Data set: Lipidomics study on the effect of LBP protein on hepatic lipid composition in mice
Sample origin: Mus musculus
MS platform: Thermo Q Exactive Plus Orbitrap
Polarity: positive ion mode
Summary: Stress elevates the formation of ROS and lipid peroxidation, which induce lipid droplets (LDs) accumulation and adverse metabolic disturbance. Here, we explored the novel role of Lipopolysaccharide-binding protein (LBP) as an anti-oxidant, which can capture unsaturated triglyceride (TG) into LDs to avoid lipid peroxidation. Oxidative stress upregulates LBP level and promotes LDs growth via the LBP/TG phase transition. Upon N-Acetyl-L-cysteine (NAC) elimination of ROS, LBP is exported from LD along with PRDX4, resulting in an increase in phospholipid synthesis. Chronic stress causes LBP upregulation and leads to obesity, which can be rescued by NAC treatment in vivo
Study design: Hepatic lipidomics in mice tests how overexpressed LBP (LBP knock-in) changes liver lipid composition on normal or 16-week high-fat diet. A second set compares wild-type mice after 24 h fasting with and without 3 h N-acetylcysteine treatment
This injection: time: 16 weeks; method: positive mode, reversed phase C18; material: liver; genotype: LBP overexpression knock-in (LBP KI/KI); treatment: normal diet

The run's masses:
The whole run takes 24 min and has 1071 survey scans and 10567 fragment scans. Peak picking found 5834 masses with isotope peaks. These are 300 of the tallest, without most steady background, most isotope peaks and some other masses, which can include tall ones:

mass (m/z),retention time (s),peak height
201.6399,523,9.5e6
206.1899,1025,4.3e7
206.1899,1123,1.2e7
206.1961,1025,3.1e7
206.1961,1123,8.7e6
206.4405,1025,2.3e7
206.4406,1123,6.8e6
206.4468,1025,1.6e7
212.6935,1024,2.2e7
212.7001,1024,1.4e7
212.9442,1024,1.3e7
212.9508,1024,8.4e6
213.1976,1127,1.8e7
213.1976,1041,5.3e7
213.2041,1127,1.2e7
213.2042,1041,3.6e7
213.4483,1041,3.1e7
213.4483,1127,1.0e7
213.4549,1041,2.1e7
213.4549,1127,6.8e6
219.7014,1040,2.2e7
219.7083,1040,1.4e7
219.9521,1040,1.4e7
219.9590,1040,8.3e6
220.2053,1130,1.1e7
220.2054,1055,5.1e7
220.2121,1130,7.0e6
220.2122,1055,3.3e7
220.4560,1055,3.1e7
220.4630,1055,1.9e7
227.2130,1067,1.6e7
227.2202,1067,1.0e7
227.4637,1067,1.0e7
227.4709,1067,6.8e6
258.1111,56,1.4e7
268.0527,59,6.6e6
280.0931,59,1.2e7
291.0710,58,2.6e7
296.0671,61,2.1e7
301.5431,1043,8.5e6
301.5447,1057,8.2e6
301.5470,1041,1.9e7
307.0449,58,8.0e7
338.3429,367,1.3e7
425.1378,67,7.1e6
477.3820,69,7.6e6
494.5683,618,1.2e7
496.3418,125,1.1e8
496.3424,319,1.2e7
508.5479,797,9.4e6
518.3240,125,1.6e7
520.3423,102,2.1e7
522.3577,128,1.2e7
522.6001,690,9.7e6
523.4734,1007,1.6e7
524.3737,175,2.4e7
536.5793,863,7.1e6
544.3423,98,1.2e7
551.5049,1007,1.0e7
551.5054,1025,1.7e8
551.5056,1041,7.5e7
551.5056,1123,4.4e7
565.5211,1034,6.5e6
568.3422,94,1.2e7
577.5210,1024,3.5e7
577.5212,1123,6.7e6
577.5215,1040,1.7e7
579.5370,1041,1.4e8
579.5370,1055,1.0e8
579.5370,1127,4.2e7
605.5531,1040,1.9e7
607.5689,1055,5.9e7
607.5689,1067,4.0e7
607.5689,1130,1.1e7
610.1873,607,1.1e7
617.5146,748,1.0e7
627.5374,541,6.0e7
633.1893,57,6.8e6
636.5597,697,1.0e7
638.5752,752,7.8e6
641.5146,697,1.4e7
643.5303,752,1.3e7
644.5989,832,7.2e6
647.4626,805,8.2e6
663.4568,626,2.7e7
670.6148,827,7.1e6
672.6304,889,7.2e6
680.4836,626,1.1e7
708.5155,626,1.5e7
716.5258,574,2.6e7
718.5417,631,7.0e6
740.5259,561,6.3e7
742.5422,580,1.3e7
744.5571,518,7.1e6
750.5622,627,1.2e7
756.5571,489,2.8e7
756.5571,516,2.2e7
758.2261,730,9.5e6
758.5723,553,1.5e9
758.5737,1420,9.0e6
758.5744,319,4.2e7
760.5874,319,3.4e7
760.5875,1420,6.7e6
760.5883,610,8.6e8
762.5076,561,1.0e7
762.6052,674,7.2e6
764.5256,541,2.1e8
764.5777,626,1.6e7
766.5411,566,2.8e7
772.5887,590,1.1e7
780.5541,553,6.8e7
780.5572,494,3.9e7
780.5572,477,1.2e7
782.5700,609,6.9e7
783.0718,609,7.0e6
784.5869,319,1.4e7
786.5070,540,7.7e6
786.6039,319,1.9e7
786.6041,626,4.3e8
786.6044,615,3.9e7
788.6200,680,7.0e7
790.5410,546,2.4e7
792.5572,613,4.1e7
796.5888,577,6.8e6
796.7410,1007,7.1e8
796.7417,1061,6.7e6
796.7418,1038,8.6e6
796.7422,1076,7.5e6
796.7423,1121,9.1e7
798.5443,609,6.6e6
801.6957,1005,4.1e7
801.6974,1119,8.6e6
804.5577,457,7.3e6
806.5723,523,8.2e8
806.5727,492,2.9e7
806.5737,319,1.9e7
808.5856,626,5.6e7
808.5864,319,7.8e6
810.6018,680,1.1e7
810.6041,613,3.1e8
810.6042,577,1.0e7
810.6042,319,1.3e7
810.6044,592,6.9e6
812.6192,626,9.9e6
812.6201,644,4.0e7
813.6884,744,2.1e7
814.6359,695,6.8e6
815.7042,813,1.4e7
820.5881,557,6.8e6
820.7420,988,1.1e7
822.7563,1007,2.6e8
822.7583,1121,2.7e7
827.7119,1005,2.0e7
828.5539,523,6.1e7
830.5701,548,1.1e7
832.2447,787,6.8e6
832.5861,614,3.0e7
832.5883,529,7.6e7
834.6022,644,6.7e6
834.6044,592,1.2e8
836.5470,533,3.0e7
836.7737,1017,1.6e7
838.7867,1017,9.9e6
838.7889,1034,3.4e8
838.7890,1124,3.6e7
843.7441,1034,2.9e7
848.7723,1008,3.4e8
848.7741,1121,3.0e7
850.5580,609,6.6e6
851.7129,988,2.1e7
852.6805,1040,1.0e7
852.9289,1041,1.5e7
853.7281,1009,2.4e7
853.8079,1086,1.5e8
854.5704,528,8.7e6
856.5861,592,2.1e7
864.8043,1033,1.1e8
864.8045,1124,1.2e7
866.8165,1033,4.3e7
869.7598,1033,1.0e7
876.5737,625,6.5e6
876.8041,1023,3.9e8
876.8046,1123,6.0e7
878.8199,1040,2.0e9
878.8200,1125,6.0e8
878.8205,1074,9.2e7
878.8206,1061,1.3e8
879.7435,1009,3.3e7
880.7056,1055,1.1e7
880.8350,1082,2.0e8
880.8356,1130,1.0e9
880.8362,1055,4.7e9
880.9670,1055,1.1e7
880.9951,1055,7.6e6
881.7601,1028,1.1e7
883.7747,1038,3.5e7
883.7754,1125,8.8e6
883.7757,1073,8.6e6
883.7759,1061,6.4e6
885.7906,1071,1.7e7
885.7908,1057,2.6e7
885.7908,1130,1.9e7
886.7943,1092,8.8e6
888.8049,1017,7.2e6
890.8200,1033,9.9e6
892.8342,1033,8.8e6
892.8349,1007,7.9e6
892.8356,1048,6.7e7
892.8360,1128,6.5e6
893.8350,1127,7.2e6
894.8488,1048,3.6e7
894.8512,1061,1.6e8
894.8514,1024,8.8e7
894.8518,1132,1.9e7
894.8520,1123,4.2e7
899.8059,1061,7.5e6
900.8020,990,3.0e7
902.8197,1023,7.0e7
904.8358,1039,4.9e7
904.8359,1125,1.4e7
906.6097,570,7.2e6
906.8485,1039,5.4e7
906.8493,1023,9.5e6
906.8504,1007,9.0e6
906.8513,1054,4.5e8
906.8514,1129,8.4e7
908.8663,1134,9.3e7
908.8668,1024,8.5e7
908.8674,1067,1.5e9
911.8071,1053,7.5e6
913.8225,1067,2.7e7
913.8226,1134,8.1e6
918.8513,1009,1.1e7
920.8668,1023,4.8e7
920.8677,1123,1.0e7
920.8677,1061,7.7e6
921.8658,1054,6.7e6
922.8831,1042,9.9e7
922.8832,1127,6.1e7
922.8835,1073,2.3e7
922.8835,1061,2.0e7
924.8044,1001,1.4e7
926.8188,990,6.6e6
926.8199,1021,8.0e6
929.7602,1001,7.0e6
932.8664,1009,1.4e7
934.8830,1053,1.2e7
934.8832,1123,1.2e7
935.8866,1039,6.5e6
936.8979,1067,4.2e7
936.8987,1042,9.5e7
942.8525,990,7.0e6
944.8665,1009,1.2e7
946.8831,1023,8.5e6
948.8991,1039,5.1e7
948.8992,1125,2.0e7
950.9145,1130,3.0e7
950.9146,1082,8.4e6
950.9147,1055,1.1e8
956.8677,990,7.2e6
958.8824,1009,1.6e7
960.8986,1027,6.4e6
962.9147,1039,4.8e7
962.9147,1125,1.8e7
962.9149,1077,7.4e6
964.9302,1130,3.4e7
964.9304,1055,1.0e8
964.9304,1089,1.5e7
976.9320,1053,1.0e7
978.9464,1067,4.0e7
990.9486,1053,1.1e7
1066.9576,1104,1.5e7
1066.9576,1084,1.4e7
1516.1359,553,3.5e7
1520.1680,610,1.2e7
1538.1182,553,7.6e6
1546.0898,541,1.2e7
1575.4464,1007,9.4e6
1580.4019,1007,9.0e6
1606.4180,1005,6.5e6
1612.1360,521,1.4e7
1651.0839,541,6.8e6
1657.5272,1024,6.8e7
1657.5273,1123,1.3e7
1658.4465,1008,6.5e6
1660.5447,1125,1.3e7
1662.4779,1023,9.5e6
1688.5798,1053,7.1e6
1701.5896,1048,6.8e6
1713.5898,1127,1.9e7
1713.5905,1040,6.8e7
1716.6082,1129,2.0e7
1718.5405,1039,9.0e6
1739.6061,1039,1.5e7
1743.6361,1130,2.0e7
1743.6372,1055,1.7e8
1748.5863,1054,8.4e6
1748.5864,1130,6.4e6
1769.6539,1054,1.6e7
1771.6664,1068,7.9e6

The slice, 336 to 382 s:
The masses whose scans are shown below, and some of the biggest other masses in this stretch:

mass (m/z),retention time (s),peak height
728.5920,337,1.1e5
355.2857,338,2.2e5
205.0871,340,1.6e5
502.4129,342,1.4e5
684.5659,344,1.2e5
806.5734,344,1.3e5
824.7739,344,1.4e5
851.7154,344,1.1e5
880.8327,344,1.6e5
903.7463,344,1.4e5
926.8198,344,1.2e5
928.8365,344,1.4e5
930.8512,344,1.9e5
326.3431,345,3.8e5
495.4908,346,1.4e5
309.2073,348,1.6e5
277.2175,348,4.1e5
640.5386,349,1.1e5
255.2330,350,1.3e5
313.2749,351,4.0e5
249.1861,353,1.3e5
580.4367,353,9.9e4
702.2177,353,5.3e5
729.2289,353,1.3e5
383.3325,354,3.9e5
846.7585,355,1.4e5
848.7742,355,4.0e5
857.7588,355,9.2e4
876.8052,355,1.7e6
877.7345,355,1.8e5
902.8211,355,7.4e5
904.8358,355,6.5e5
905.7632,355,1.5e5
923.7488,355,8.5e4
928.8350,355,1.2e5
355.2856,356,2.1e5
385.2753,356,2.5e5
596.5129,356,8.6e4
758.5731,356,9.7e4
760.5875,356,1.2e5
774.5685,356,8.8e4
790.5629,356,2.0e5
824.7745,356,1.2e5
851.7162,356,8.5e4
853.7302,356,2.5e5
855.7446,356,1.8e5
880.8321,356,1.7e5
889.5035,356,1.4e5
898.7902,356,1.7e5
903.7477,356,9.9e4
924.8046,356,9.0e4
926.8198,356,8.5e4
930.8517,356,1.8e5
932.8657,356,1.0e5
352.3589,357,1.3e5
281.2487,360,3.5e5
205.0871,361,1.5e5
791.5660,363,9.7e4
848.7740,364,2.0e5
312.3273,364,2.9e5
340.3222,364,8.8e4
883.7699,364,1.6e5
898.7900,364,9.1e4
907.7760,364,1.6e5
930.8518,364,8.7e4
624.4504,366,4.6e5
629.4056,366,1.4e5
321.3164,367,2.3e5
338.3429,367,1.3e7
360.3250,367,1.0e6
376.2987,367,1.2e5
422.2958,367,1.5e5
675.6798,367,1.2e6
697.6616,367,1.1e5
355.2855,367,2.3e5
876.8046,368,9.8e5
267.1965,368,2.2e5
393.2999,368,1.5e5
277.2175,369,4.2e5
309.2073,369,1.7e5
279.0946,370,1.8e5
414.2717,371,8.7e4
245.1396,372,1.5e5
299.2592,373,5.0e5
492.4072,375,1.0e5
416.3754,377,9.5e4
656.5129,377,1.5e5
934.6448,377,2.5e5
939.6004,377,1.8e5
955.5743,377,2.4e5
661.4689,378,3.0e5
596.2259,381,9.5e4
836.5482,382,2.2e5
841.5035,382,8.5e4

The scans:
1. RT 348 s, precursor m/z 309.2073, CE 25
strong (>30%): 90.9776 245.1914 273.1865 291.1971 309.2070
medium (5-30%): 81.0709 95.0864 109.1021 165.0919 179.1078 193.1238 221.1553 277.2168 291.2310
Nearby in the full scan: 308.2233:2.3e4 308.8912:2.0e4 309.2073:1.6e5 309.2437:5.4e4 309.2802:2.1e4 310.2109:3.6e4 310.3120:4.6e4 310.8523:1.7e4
Assigned ions: 291.1971 C18H27O3+, 273.1865 C18H25O2+, 245.1914 C17H25O+, 165.0919 C10H13O2+. Composition C18H29O4+; not identified further.

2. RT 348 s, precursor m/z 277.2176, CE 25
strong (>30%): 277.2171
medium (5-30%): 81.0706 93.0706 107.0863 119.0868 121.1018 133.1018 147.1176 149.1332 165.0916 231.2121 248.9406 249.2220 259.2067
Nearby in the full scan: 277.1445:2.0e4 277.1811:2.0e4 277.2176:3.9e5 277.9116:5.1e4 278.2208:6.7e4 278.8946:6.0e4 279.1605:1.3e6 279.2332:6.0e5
Assigned ions: 231.2121 C17H27+, 133.1018 C10H13+, 119.0868 C9H11+. Composition C18H29O2+; not identified further.

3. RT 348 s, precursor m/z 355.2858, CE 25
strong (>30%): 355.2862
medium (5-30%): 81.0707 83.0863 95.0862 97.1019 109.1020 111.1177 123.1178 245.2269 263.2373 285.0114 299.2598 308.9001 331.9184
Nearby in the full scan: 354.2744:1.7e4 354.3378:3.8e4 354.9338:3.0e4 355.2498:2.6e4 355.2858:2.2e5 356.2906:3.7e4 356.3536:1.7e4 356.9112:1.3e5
Composition C21H39O4+; not identified further.

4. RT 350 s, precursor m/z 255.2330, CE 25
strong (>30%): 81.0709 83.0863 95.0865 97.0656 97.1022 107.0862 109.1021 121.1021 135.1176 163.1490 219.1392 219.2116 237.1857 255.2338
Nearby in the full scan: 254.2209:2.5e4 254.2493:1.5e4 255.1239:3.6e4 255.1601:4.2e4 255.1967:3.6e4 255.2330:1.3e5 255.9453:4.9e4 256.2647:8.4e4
Peaks explained: 135.1176 C10H15+, 109.1021 C8H13+, 95.0865 C7H11+. Composition C16H31O2+; not identified further.

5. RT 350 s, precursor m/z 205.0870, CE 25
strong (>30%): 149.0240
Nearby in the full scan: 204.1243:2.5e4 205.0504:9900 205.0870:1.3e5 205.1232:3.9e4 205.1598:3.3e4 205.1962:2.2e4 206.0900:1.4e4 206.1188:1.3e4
Composition C12H13O3+; not identified further.

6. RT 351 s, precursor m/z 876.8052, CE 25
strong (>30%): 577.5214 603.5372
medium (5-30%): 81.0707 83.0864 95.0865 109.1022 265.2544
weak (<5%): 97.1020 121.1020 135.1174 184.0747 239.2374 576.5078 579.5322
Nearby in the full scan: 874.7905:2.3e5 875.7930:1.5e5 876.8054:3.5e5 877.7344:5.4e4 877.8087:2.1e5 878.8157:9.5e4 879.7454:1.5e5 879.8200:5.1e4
Lipid: TG 52:2 (C55H102O6, [M+NH4]+).

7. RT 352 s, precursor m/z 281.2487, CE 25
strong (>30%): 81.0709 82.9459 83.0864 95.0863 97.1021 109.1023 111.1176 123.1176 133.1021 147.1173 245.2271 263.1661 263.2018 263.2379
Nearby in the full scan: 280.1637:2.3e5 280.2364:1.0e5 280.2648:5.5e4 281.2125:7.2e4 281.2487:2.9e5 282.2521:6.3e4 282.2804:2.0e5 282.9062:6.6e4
Composition C18H33O2+; not identified further. Likely class: Fatty Acyls.

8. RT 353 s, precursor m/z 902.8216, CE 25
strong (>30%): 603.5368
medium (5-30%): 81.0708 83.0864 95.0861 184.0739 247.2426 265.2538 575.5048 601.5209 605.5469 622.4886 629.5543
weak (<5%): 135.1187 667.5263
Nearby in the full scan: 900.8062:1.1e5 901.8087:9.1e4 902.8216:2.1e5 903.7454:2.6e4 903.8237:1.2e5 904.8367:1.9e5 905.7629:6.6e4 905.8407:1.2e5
[M+NH4]+ of TG 54:3, C57H104O6 (rule-based lipid annotation).

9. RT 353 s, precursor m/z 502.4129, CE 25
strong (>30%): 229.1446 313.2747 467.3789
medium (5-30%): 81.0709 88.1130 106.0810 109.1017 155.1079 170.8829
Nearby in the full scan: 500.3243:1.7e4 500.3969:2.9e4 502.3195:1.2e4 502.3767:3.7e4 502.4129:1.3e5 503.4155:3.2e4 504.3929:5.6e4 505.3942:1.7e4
Composition C28H56NO6+; not identified further. Likely class: Glycerolipids.

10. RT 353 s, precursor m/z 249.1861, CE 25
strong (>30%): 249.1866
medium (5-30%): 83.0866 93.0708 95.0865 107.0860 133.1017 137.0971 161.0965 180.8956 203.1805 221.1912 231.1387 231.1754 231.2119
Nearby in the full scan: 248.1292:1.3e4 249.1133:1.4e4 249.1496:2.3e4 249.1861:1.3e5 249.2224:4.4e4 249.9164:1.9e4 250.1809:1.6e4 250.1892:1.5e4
Assigned ions: 221.1912 C15H25O+, 203.1805 C15H23+. Composition C16H25O2+; not identified further.

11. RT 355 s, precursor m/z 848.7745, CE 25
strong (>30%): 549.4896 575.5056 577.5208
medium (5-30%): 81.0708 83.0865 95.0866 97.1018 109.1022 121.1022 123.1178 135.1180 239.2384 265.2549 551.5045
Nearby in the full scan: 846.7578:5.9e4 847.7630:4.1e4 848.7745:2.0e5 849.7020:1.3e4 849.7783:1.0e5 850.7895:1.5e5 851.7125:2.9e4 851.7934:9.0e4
[M+NH4]+ of TG 50:2, C53H98O6 (rule-based lipid annotation).

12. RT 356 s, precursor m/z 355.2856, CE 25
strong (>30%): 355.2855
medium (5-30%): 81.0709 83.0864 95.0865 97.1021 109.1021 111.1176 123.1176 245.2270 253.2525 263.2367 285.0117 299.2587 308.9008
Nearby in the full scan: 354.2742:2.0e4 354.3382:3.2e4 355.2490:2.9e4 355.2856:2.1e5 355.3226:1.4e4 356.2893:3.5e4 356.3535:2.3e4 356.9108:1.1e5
Composition C21H39O4+; not identified further.

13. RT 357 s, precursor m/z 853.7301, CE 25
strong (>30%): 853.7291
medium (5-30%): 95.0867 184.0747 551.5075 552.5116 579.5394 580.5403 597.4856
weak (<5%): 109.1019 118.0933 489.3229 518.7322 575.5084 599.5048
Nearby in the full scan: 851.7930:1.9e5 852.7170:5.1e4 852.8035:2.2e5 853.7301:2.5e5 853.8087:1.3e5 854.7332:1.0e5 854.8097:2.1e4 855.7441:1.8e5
Tentative composition C53H98NaO6+. Likely class: Glycerolipids.

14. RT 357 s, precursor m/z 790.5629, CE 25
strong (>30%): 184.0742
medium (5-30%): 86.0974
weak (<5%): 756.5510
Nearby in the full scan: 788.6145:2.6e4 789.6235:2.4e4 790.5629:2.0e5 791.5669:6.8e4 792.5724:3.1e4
Likely formula C42H80NO10P ([M+H]+, ion C42H81NO10P+). Likely class: Glycerophospholipids.

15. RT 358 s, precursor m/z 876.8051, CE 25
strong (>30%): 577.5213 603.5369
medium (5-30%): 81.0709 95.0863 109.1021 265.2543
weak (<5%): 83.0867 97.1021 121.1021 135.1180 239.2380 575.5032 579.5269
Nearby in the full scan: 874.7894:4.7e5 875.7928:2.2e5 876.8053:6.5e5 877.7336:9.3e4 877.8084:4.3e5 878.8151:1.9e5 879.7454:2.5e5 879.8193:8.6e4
triacylglycerol; TG 52:2; C55H102O6; [M+NH4]+. Only the total of carbons and double bonds is known.

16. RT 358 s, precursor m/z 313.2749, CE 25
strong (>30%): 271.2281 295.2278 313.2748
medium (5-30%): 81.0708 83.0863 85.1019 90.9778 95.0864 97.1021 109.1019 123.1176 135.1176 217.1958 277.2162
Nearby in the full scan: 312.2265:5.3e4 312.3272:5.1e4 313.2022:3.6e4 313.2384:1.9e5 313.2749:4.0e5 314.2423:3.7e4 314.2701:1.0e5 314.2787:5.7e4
Composition C19H37O3+; not identified further. Possibly formed in the source.

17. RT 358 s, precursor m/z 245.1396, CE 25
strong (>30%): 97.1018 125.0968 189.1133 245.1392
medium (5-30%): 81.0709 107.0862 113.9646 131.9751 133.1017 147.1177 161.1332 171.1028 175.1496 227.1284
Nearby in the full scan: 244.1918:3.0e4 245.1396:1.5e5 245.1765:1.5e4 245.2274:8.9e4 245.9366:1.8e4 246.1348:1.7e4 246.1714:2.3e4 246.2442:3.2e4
Fragment formulas: 189.1133 C9H17O4+, 147.1177 C11H15+, 133.1017 C10H13+, 125.0968 C8H13O+, 107.0862 C8H11+, 97.1018 C7H13+. Composition C12H21O5+; not identified further.

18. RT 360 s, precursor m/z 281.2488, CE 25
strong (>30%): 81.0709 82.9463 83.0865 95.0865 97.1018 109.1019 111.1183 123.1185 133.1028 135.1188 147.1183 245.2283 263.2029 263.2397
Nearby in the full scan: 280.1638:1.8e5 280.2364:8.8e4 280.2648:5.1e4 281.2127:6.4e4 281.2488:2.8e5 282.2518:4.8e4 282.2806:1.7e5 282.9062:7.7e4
Composition C18H33O2+; not identified further.

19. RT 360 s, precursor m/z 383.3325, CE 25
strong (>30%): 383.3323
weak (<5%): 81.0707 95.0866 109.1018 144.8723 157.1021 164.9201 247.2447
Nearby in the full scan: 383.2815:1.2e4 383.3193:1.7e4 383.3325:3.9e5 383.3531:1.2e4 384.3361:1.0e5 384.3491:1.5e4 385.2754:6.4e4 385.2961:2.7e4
Composition C27H43O+; not identified further.

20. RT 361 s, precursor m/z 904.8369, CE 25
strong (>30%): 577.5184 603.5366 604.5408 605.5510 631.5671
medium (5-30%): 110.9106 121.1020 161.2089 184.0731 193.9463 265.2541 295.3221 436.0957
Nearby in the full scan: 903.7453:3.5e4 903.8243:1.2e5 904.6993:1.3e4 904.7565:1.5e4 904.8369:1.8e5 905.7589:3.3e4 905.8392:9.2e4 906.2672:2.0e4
Tentative composition C57H110NO6+. This spectrum alone may not be enough to confirm it.

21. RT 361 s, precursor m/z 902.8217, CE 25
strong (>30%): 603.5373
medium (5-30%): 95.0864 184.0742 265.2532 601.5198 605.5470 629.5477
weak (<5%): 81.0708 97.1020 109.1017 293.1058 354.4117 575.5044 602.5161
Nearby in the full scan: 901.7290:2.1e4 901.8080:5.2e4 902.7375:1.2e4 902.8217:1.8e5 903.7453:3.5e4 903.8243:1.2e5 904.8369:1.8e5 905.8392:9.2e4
[M+NH4]+ of TG 54:3, C57H104O6 (rule-based lipid annotation).

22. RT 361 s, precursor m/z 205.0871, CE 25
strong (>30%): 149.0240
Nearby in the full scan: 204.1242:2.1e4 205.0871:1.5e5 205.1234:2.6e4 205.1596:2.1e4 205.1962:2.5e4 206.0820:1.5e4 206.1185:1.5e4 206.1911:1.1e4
Composition C12H13O3+; not identified further.

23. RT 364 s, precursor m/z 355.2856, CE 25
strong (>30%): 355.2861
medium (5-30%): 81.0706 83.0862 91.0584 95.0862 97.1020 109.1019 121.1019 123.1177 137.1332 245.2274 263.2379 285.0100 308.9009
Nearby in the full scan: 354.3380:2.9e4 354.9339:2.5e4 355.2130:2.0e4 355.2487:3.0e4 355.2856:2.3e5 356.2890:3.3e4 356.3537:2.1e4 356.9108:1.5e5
Peaks explained: 109.1019 C8H13+, 95.0862 C7H11+, 83.0862 C6H11+, 81.0706 C6H9+. Composition C21H39O4+; not identified further.

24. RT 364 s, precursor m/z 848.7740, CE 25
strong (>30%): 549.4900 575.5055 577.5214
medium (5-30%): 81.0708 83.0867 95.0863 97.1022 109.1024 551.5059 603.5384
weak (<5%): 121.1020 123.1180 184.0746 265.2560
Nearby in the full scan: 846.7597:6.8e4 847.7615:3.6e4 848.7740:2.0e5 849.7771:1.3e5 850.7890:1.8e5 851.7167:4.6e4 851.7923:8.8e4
Level 3: TG 50:2 | C53H98O6 | [M+NH4]+.

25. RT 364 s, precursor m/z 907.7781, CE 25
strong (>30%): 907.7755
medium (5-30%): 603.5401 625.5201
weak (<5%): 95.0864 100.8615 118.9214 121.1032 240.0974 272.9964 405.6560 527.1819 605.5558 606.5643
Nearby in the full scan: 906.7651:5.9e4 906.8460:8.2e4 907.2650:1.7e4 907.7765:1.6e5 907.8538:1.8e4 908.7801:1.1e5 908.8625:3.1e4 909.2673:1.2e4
Tentative composition C57H104NaO6+.

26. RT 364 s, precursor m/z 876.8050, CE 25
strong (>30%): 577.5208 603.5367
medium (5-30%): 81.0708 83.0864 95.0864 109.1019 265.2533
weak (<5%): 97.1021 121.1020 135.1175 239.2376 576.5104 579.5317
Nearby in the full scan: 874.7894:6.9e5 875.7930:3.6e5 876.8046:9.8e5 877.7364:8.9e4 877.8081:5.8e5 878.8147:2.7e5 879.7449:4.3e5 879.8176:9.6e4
Peaks explained: 95.0864 C7H11+, 83.0864 C6H11+, 81.0708 C6H9+. triacylglycerol; TG 52:2; C55H102O6; [M+NH4]+.

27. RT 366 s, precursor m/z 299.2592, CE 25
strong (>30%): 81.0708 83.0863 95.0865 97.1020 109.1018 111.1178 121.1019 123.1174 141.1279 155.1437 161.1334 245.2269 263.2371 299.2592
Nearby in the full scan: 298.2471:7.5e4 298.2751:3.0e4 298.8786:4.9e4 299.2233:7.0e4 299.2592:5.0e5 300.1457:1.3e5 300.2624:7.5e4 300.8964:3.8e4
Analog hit: FA 18:2 | [M+H]+ | delta +18.0106 | +H2O. Ion formula C18H35O3+. The scaffold is a hypothesis.

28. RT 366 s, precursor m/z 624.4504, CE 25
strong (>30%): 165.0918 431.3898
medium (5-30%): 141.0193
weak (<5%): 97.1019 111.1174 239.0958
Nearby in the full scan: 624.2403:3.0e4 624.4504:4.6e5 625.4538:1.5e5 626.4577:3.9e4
Likely formula C35H58O8 ([M+NH4]+, ion C35H62NO8+). Likely class: Prenol lipids.
Chance of each structure for C35H58O8 [M+NH4]+: Cc1c(C)c2c(c(C)c1OC1OC(C(=O)O)C(O)C(O)C1O)CCC(C)(CCCC(C)CCCC(C)CCCC(C)C)O2 (in silico) 0.21 | something else 0.79

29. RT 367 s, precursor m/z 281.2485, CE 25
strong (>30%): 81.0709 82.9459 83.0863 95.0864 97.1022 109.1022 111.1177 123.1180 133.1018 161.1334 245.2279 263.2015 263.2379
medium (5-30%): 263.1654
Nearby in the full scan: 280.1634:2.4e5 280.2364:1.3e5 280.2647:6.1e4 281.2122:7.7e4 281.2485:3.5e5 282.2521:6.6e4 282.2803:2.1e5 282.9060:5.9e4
Composition C18H33O2+; not identified further. Likely class: Fatty Acyls.

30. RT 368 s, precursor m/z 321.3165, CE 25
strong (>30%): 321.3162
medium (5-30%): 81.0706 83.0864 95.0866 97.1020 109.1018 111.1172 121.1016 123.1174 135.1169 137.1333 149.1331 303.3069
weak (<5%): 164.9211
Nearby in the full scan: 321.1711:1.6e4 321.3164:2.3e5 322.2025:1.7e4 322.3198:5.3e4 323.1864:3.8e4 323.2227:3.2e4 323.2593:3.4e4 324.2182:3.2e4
Composition C22H41O+; not identified further. Likely class: Fatty Acyls. Possibly formed in the source.

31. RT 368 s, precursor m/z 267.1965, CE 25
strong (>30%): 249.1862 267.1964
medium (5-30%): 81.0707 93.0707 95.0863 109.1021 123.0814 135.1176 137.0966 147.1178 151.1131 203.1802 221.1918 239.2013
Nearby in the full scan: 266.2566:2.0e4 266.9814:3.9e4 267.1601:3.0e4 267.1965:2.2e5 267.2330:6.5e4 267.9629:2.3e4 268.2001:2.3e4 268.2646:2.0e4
Composition C16H27O3+; not identified further.

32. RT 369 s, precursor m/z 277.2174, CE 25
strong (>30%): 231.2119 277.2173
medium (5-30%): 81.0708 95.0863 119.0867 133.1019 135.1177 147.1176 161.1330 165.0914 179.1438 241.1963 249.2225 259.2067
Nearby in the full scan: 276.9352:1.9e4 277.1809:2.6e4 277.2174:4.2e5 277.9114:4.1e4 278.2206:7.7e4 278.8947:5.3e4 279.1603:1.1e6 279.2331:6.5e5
Composition C18H29O2+; not identified further.

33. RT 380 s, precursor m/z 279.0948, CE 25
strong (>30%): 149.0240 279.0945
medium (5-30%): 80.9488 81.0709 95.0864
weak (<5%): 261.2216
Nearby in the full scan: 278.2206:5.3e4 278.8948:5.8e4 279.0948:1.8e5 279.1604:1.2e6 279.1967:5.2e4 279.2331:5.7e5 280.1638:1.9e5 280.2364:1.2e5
Tentative composition C18H16OP+. A better scan would help confirm this. Much of the strong signal is not assigned to this ion. The spectrum may be mixed.

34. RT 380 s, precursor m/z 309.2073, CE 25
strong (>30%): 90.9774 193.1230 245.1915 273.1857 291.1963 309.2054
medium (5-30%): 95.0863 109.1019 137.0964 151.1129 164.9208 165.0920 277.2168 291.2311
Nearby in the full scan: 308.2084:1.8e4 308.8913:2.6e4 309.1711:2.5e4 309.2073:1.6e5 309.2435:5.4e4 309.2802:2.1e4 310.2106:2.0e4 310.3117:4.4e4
Tentative composition C18H29O4+. This spectrum alone may not be enough to confirm it.

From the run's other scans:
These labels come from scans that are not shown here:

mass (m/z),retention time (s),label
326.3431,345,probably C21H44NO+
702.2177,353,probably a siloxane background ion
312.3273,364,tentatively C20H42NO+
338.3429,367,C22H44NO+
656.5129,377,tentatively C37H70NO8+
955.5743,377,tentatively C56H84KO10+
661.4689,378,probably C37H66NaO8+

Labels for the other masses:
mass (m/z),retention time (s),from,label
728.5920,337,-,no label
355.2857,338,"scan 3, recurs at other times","C21H39O4+ (perhaps background, or a peak's tail)"
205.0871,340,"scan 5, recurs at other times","C12H13O3+ (perhaps background, or a peak's tail)"
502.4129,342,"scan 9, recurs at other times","C28H56NO6+ (perhaps background, or a peak's tail)"
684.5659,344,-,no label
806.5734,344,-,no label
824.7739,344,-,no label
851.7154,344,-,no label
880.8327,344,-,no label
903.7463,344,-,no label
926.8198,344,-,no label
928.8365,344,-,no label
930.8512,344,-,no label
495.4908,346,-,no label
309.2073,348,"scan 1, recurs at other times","C18H29O4+ (perhaps background, or a peak's tail)"
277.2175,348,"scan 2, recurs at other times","C18H29O2+ (perhaps background, or a peak's tail)"
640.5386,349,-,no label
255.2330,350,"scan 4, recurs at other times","C16H31O2+ (perhaps background, or a peak's tail)"
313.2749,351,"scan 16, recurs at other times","C19H37O3+ (perhaps background, or a peak's tail)"
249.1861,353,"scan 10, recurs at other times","C16H25O2+ (perhaps background, or a peak's tail)"
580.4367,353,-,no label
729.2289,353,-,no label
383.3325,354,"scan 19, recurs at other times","C27H43O+ (perhaps background, or a peak's tail)"
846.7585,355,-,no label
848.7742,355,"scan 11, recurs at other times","TG 50:2, C53H98O6 [M+NH4]+ (perhaps background, or a peak's tail)"
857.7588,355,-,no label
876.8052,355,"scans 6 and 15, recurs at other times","TG 52:2, C55H102O6 [M+NH4]+ (perhaps background, or a peak's tail)"
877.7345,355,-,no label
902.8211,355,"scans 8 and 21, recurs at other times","TG 54:3, C57H104O6 [M+NH4]+ (perhaps background, or a peak's tail)"
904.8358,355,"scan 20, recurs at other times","tentatively C57H110NO6+ (perhaps background, or a peak's tail)"
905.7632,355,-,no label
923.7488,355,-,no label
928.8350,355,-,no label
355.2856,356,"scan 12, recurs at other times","C21H39O4+ (perhaps background, or a peak's tail)"
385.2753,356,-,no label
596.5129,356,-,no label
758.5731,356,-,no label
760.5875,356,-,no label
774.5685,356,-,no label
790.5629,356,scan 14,probably C42H80NO10P [M+H]+
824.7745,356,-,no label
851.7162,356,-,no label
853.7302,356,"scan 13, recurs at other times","tentatively C53H98NaO6+ (perhaps background, or a peak's tail)"
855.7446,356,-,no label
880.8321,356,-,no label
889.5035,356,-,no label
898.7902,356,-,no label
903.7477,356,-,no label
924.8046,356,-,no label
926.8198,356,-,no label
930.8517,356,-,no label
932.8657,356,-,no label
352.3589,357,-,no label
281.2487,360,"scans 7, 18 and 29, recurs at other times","C18H33O2+ (perhaps background, or a peak's tail)"
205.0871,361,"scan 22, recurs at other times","C12H13O3+ (perhaps background, or a peak's tail)"
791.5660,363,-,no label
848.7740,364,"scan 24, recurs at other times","TG 50:2, C53H98O6 [M+NH4]+ (perhaps background, or a peak's tail)"
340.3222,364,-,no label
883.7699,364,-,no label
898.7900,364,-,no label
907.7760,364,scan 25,tentatively C57H104NaO6+
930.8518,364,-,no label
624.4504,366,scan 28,probably C35H58O8 [M+NH4]+
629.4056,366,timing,probably [M+Na]+ of the molecule that gives 624.4504 (C35H58O8)
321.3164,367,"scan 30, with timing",probably [M+H-NH3]+ of the molecule that gives 338.3429 (C22H43NO)
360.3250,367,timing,probably [M+Na]+ of the molecule that gives 338.3429 (C22H43NO)
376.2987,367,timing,probably [M+K]+ of the molecule that gives 338.3429 (C22H43NO)
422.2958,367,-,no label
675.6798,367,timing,probably [2M+H]+ of the molecule that gives 338.3429 (C22H43NO)
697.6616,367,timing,probably [2M+Na]+ of the molecule that gives 338.3429 (C22H43NO)
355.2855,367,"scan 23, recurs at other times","C21H39O4+ (perhaps background, or a peak's tail)"
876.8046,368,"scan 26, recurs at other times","TG 52:2, C55H102O6 [M+NH4]+ (perhaps background, or a peak's tail)"
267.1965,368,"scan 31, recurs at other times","C16H27O3+ (perhaps background, or a peak's tail)"
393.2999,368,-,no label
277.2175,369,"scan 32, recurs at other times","C18H29O2+ (perhaps background, or a peak's tail)"
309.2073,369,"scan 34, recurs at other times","tentatively C18H29O4+ (perhaps background, or a peak's tail)"
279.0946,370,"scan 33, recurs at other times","tentatively C18H16OP+ (the spectrum may be mixed) (perhaps background, or a peak's tail)"
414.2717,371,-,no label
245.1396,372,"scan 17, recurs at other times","C12H21O5+ (perhaps background, or a peak's tail)"
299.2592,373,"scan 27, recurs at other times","C18H35O3+ (perhaps background, or a peak's tail)"
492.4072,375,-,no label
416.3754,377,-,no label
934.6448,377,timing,probably [M+NH4]+ of the molecule that gives 955.5743 (tentatively C56H84O10)
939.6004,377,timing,probably [M+Na]+ of the molecule that gives 955.5743 (tentatively C56H84O10)
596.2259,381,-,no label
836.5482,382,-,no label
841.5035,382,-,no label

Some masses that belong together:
- At 366 s, 2 masses probably come from one molecule, C35H58O8: 624.4504 [M+NH4]+ and 629.4056 [M+Na]+.
- At 367 s, 6 masses probably come from one molecule, C22H43NO: 338.3429 [M+H]+, 360.3250 [M+Na]+, 376.2987 [M+K]+, 675.6798 [2M+H]+, 697.6616 [2M+Na]+ and 321.3164 [M+H-NH3]+.
- At 377 s, 3 masses probably come from one molecule, C56H84O10: 955.5743 [M+K]+, 939.6004 [M+Na]+ and 934.6448 [M+NH4]+.